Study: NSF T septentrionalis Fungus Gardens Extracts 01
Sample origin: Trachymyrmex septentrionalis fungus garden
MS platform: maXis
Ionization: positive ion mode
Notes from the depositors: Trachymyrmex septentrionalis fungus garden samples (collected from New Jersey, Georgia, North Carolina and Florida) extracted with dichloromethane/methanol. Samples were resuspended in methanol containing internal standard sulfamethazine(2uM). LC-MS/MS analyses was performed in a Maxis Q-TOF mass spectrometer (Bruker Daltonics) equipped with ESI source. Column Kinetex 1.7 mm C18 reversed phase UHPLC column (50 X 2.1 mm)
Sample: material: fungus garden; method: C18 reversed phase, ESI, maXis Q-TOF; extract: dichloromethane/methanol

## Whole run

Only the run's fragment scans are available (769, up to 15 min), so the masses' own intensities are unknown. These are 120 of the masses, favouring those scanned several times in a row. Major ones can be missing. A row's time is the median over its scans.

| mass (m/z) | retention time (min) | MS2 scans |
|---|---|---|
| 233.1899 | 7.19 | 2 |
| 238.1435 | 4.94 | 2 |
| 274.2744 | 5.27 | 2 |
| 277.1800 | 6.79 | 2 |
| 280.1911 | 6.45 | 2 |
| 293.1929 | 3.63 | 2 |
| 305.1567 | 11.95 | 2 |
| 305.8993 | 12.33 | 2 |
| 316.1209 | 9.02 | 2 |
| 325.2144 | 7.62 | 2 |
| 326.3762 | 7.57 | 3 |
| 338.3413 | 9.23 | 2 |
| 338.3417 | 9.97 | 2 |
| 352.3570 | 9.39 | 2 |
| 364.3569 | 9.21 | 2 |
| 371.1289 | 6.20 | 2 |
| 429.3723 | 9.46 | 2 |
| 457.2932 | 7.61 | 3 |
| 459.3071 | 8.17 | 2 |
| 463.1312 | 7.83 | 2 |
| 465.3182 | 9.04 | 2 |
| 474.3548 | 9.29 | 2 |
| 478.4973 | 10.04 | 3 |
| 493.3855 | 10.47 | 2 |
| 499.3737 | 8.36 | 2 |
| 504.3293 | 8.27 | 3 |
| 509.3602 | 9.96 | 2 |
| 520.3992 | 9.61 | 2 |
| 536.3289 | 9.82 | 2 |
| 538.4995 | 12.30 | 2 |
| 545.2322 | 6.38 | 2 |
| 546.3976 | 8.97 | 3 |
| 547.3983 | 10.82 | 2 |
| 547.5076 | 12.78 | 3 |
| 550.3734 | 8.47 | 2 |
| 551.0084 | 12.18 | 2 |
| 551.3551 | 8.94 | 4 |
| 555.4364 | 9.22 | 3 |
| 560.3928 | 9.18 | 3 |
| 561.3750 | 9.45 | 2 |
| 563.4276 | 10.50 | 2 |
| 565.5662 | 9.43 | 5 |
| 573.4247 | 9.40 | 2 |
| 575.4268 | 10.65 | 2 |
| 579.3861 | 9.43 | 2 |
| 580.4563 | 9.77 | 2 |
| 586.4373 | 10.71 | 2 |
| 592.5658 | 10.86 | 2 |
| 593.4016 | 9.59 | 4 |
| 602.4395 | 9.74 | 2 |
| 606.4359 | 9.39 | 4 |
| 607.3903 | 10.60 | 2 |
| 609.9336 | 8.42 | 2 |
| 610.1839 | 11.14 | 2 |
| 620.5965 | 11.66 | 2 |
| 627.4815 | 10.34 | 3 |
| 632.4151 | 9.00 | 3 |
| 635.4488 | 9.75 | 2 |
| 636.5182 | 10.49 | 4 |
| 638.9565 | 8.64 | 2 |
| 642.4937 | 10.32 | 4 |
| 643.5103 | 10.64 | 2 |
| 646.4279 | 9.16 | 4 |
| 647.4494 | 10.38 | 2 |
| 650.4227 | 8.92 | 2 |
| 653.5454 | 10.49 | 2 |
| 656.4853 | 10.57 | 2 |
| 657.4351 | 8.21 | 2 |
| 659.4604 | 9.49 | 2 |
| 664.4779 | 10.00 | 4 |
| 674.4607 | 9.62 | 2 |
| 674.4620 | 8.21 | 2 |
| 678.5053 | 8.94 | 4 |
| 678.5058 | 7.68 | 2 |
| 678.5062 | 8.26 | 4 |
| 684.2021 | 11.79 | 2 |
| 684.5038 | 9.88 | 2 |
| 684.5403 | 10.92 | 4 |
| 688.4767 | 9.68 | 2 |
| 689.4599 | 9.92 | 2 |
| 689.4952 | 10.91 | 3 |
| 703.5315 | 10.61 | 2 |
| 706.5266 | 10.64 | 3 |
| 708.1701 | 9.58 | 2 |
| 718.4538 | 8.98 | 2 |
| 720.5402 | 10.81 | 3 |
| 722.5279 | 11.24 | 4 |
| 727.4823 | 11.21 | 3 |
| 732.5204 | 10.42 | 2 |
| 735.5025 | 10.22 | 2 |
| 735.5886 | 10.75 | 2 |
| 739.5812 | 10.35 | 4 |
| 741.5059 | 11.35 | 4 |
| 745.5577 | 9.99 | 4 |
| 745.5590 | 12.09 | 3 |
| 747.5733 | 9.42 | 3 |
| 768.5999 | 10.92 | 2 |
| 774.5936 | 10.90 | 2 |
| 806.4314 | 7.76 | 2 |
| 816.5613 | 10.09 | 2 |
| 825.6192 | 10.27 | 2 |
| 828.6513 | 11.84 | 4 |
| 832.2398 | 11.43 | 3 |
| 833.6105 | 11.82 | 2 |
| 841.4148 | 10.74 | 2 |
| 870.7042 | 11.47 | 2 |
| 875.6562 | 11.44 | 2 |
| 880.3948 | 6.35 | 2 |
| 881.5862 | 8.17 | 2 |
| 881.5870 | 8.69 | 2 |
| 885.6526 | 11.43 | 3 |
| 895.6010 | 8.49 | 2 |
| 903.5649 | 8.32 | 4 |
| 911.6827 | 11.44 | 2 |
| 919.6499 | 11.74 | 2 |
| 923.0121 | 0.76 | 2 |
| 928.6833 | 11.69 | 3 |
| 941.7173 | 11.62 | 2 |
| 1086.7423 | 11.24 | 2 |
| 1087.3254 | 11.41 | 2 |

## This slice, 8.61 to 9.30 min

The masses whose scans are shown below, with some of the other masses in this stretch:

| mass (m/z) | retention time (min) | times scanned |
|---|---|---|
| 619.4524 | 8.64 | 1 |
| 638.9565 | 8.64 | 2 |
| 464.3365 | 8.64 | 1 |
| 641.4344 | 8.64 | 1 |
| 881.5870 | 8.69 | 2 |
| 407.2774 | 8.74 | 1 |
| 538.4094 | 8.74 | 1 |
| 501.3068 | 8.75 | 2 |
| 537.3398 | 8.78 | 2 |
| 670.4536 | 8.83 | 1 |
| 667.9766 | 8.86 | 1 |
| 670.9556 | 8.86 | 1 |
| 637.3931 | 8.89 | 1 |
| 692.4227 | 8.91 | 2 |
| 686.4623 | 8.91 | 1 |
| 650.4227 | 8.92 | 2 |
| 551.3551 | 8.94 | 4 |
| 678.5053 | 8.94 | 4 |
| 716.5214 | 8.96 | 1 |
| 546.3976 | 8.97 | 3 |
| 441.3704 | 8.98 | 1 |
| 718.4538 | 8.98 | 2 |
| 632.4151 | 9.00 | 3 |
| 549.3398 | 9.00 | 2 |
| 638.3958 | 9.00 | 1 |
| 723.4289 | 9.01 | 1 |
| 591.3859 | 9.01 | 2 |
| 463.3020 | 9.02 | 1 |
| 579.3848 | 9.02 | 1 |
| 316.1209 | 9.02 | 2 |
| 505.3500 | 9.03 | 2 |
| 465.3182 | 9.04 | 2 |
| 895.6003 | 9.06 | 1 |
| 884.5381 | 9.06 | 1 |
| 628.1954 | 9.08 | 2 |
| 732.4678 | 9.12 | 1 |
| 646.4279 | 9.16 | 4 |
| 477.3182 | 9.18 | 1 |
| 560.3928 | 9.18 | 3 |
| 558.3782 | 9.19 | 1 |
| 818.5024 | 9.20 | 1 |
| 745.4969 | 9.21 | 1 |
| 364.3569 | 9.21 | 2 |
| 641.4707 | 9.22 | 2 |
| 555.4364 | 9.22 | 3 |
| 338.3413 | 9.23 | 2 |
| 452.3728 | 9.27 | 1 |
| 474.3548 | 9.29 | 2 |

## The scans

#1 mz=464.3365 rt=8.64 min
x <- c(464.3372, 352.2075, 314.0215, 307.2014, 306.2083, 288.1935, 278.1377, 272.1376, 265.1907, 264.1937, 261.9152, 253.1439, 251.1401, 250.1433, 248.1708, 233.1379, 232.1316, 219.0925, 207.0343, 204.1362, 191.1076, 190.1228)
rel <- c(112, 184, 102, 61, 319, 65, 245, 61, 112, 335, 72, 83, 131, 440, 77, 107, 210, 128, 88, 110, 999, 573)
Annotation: Ion formula probably C27H46NO5+.

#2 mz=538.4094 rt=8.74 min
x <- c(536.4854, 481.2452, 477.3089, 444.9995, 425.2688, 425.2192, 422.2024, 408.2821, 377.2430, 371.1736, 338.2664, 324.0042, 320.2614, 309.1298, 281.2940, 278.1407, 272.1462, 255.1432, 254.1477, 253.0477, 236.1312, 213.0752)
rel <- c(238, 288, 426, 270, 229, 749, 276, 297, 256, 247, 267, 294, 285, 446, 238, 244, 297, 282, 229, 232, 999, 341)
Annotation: Ion formula probably C31H56NO6+. A better scan would help confirm this. Some main peaks are unassigned, so the spectrum may be mixed.

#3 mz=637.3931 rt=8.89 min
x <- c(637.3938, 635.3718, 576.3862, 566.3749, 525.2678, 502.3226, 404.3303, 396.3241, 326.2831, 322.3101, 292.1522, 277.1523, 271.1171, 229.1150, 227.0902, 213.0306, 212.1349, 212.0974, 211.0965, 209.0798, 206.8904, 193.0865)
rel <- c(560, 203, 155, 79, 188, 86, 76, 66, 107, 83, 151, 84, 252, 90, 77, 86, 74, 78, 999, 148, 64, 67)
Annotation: Ion formula probably C35H57O10+.
Peaks:
- 637.3938: C35H57O10+ precursor
- 525.2678: C27H41O10+
- 271.1171: C13H19O6+
- 227.0902: C11H15O5+
- 211.0965: C11H15O4+
- 209.0798: C11H13O4+
- 193.0865: C11H13O3+

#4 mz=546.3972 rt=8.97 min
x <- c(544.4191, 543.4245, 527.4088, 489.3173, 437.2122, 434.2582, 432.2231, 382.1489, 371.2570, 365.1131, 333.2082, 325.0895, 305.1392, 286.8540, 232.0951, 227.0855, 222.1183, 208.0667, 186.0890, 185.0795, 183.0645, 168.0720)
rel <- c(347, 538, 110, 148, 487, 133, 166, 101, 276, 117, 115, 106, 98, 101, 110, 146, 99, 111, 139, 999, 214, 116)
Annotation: Ion formula probably C29H56NO8+. This ion alone may not settle the call. Some main peaks are unassigned, so the spectrum may be mixed.

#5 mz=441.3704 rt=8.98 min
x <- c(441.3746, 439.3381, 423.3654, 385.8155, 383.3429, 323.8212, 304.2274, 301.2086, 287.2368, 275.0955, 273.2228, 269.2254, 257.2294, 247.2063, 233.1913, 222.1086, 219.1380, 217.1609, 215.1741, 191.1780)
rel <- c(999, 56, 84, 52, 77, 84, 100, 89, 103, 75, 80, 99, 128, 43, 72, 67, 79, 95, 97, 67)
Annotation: The ion is C30H49O2+. A better scan would help confirm this.

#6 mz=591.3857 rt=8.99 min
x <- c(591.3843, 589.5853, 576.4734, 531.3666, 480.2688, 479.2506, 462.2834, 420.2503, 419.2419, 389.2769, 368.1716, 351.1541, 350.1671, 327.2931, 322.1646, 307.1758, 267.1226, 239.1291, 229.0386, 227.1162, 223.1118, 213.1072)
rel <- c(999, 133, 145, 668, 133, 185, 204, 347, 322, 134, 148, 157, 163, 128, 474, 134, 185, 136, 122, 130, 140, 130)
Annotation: Ion formula probably C32H56NaO8+. A better scan would help confirm this.

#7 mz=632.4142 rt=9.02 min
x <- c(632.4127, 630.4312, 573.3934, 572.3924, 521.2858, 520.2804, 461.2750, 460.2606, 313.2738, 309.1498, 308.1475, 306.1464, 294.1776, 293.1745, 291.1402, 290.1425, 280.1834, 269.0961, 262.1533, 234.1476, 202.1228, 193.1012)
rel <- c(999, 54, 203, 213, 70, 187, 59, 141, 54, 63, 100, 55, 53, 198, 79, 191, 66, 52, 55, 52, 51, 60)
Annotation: Ion formula probably C36H58NO8+. A better scan would help confirm this.

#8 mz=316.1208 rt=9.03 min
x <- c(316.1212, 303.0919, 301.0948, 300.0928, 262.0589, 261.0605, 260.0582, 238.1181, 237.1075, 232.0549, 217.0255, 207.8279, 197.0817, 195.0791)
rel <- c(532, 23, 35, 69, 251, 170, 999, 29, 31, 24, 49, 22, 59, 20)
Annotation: [M+H]+ of C17H18ClN3O; best candidate, uncertain: Bumetrizole, Cc1cc(-n2nc3ccc(Cl)cc3n2)c(O)c(C(C)(C)C)c1. A better scan would help confirm this.
Peaks:
- 316.1212: C17H19ClN3O+ precursor
- 260.0582: C13H11ClN3O+
Candidates for C17H18ClN3O [M+H]+, with the chance of each:
- Bumetrizole, Cc1cc(-n2nc3ccc(Cl)cc3n2)c(O)c(C(C)(C)C)c1 0.58
- something else 0.42

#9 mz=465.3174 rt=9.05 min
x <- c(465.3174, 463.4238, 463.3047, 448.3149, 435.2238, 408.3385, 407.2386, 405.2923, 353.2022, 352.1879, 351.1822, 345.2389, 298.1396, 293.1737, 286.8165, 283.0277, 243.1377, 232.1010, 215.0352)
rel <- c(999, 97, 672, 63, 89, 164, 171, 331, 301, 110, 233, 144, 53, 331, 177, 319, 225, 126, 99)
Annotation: Ion formula probably C25H46NaO6+. A better scan would help confirm this.

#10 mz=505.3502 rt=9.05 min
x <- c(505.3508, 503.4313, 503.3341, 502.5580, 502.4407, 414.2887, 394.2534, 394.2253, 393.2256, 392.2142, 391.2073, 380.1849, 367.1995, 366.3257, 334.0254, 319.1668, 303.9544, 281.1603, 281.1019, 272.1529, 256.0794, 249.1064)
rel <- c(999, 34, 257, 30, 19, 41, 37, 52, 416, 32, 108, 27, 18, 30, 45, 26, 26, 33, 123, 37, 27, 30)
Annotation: Ion formula probably C28H50NaO6+. A better scan would help confirm this.
Peaks:
- 505.3508: C28H50NaO6+ precursor
- 393.2256: C20H34NaO6+
- 391.2073: C20H32NaO6+

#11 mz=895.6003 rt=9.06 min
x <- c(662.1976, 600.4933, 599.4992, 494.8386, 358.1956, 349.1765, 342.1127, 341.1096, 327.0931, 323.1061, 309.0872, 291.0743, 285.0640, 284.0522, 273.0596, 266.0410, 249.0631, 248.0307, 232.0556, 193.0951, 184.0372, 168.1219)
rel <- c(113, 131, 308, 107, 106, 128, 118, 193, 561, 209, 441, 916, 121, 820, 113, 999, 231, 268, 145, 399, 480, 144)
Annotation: Ion formula probably C45H88N2O13P+. This ion alone may not settle the call.
Peaks:
- 599.4992: C34H67N2O6+
- 342.1127: C22H16NO3+
- 323.1061: C23H15O2+
- 291.0743: C10H16N2O6P+
- 285.0640: C11H14N2O5P+
- 284.0522: C8H15NO8P+
- 273.0596: C11H13O8+
- 266.0410: C8H13NO7P+
- 249.0631: C8H14N2O5P+
- 248.0307: C8H11NO6P+
- 184.0372: C4H11NO5P+

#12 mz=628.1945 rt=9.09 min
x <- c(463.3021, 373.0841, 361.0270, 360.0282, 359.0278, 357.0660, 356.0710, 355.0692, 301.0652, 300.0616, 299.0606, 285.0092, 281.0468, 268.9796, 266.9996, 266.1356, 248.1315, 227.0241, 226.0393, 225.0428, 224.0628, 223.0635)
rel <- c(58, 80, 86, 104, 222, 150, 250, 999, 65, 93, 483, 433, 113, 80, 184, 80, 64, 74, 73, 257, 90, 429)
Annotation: Likely siloxane background ion.

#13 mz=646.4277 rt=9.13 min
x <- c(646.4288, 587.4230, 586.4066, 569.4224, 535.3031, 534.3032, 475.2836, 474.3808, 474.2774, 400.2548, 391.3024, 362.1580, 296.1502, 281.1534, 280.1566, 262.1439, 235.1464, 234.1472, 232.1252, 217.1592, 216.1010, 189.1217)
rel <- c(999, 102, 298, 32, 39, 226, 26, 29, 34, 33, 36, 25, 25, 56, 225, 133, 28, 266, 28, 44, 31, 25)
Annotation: Likely formula C35H61NO8 ([M+Na]+, ion C35H61NNaO8+). A better scan would help confirm this.
Peaks:
- 646.4288: C35H61NNaO8+ precursor
- 586.4066: C33H57NNaO6+
- 534.3032: C27H45NNaO8+
- 474.3808: C26H52NO6+
- 362.1580: C17H25NNaO6+
- 296.1502: C15H22NO5+
- 281.1534: C19H21O2+
- 262.1439: C15H20NO3+
- 234.1472: C12H21NNaO2+
- 217.1592: C15H21O+
- 216.1010: C13H14NO2+

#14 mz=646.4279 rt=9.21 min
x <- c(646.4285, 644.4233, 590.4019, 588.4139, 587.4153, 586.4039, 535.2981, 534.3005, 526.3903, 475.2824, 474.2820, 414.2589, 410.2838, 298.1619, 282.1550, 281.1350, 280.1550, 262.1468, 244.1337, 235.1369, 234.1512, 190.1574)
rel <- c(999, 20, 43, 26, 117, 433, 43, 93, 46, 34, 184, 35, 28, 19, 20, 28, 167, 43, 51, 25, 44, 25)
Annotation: Ion formula probably C35H61NNaO8+. A better scan would help confirm this.

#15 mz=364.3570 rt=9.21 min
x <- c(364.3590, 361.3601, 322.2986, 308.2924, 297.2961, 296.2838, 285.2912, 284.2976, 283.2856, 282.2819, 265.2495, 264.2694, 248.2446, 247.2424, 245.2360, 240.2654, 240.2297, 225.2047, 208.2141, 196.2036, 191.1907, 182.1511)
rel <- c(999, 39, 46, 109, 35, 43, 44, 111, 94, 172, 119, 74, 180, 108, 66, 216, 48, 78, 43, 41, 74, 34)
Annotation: Ion formula probably C24H46NO+. A better scan would help confirm this.

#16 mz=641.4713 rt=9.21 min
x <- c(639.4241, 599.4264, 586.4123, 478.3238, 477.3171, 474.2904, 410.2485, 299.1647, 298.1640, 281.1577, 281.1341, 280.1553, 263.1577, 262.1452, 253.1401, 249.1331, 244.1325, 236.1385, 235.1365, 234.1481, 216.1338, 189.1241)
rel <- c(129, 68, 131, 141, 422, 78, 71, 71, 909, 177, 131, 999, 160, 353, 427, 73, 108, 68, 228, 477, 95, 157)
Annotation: Elutes with scan 13, and together they fit one molecule, C35H61NO8, as [M+Na]+ there and [M+NH4]+ here. The ion is then C35H65N2O8+.
Peaks:
- 599.4264: C32H59N2O8+
- 477.3171: C23H45N2O8+
- 298.1640: C15H24NO5+
- 281.1341: C10H21N2O7+
- 280.1553: C15H22NO4+
- 262.1452: C18H18N2+•
- 253.1401: C9H21N2O6+
- 249.1331: C11H21O6+
- 244.1325: C15H18NO2+
- 235.1365: C17H17N+•
- 234.1481: C14H20NO2+
- 189.1241: C8H17N2O3+

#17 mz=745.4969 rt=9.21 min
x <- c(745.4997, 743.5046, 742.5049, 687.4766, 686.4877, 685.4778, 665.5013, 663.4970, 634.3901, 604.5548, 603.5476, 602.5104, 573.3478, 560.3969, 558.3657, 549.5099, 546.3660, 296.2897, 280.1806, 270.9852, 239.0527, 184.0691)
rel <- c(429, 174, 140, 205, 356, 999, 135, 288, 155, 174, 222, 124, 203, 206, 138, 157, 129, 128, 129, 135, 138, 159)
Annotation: Ion formula probably C38H75NaO10P+.
Peaks:
- 745.4997: C38H75NaO10P+ precursor
- 685.4778: C36H71NaO8P+
- 663.4970: C36H72O8P+

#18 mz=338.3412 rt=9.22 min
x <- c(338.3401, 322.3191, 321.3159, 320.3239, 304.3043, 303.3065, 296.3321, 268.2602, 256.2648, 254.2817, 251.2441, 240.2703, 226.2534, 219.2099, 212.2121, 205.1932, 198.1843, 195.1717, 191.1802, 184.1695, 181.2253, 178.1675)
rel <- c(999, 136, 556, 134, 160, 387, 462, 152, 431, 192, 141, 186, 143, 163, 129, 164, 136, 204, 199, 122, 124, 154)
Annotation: The ion is C22H44NO+.

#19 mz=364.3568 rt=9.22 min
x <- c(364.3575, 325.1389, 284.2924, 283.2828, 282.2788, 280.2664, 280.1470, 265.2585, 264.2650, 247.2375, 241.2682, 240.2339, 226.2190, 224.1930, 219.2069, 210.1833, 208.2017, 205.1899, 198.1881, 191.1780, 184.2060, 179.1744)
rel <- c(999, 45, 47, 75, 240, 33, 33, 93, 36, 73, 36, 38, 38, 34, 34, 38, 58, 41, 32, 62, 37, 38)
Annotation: Ion formula probably C24H46NO+.

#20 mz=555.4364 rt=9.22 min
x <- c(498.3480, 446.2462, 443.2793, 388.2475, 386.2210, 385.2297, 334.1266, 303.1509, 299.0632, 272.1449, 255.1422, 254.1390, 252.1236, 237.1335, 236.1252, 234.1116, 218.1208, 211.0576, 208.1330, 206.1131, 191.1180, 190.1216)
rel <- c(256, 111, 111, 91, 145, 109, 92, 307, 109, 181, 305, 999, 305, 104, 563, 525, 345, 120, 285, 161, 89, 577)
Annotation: Likely formula C31H55NO6 ([M+NH4]+, ion C31H59N2O6+). This ion alone may not settle the call.
Peaks:
- 254.1390: C13H20NO4+
- 252.1236: C13H18NO4+
- 237.1335: C10H21O6+
- 234.1116: C13H16NO3+
- 208.1330: C12H18NO2+
- 191.1180: C11H15N2O+
- 190.1216: C12H16NO+

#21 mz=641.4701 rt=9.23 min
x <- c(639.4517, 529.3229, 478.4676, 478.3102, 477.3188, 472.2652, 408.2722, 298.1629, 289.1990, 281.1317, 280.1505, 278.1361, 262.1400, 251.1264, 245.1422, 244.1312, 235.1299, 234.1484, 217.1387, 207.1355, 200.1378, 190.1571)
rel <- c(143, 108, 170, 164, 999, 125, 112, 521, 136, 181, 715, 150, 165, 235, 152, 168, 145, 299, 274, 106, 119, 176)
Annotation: Comes out with scan 13, and the two masses fit one molecule, C35H61NO8, as [M+Na]+ there and [M+NH4]+ here. So this ion is probably C35H65N2O8+.
Peaks:
- 477.3188: C23H45N2O8+
- 408.2722: C23H38NO5+
- 281.1317: C22H17+
- 251.1264: C14H19O4+
- 234.1484: C14H20NO2+

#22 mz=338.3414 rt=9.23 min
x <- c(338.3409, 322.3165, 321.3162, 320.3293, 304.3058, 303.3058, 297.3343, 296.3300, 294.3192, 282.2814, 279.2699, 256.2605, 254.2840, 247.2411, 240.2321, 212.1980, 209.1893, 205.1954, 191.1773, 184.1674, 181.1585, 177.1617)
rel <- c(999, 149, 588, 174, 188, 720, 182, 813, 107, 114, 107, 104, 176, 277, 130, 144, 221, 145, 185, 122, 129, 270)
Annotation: A weak lead: FA 22:1 amide, C22H43NO, [M+H]+.
Peaks:
- 338.3409: C22H44NO+ precursor
- 321.3162: C22H41O+
- 320.3293: C22H42N+
- 303.3058: C22H39+
- 296.3300: C20H42N+
- 254.2840: C17H36N+
- 240.2321: C15H30NO+
- 209.1893: C14H25O+
- 181.1585: C12H21O+

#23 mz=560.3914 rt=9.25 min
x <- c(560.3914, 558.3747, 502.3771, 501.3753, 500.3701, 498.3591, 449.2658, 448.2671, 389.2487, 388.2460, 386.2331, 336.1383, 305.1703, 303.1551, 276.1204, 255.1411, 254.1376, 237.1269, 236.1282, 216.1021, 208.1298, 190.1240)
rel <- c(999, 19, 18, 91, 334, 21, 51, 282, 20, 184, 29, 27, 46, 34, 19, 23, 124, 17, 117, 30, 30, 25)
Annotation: Comes out with scan 20, and together they fit one molecule, C31H55NO6, as [M+NH4]+ there and [M+Na]+ here. So this ion is probably C31H55NNaO6+.
Peaks:
- 560.3914: C31H55NNaO6+ precursor
- 500.3701: C29H51NNaO4+
- 448.2671: C23H39NNaO6+
- 388.2460: C21H35NNaO4+
- 303.1551: C16H24NaO4+
- 276.1204: C13H19NNaO4+
- 254.1376: C13H20NO4+
- 237.1269: C17H17O+
- 236.1282: C13H18NO3+
- 216.1021: C13H14NO2+
- 208.1298: C10H19NNaO2+

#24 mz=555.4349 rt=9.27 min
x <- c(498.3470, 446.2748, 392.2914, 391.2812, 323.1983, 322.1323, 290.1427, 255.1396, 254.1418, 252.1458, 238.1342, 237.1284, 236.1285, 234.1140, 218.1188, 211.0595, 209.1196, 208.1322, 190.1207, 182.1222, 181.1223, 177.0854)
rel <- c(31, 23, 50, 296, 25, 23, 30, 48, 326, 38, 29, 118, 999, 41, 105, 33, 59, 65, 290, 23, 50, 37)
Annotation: Likely formula C31H55NO6 ([M+NH4]+, ion C31H59N2O6+). This ion alone may not settle the call.
Peaks:
- 391.2812: C19H39N2O6+
- 254.1418: C16H18N2O+•
- 236.1285: C13H18NO3+
- 208.1322: C12H18NO2+
- 181.1223: C11H17O2+

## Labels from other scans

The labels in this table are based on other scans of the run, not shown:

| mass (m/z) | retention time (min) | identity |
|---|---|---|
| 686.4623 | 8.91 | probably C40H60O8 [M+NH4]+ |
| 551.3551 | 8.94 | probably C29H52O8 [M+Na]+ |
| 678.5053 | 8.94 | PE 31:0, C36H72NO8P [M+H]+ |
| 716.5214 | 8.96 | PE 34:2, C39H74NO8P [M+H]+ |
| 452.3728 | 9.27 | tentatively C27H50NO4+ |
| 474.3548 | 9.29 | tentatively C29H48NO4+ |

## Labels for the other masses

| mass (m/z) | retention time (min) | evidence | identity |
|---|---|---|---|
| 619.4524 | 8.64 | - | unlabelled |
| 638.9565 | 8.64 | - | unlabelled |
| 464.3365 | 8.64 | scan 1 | tentatively C27H46NO5+ |
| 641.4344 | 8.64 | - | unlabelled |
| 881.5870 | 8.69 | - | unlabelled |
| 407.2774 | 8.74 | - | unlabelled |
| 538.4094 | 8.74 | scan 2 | tentatively C31H56NO6+ (the spectrum may be mixed) |
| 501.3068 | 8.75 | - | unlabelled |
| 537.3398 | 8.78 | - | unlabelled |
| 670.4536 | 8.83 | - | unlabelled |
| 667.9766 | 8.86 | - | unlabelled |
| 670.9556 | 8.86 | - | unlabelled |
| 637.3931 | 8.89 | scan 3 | tentatively C35H57O10+ |
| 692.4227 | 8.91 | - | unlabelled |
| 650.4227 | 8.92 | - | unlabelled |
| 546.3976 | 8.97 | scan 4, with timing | probably [M+NH4]+ of the molecule that gives 551.3551 (C29H52O8) |
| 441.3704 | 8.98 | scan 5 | probably C30H49O2+ |
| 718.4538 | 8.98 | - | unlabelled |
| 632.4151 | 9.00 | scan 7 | tentatively C36H58NO8+ |
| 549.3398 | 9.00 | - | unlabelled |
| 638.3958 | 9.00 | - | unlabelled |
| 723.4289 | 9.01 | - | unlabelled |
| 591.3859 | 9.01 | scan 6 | tentatively C32H56NaO8+ |
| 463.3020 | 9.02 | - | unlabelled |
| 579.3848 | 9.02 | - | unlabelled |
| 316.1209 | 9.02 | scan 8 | tentatively Bumetrizole, C17H18ClN3O [M+H]+, usually a lab contaminant |
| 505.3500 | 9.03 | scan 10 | tentatively C28H50NaO6+ |
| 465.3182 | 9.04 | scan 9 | tentatively C25H46NaO6+ |
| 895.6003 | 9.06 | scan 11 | tentatively C45H88N2O13P+ |
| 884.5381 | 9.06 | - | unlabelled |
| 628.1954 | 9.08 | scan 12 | probably a siloxane background ion |
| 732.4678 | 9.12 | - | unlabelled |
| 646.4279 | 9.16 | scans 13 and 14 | probably C35H61NO8 [M+Na]+ |
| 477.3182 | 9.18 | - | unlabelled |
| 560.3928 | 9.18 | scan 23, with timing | probably [M+Na]+ of the molecule that gives 555.4364 (C31H55NO6) |
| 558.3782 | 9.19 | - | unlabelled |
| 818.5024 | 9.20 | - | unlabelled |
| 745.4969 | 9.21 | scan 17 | tentatively C38H75NaO10P+ |
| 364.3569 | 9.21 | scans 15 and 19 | tentatively C24H46NO+ |
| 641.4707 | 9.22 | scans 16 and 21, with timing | probably [M+NH4]+ of the molecule that gives 646.4279 (C35H61NO8) |
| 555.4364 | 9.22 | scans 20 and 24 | probably C31H55NO6 [M+NH4]+ |
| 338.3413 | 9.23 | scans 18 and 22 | tentatively FA 22:1 amide, C22H43NO [M+H]+, usually a lab contaminant |

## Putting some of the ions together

- At 8.94 min, 2 masses probably come from one molecule, C29H52O8: 551.3551 [M+Na]+ and 546.3976 [M+NH4]+.
- At 9.16 min, 2 masses probably come from one molecule, C35H61NO8: 646.4279 [M+Na]+ and 641.4707 [M+NH4]+.
- At 9.22 min, 2 masses probably come from one molecule, C31H55NO6: 555.4364 [M+NH4]+ and 560.3928 [M+Na]+.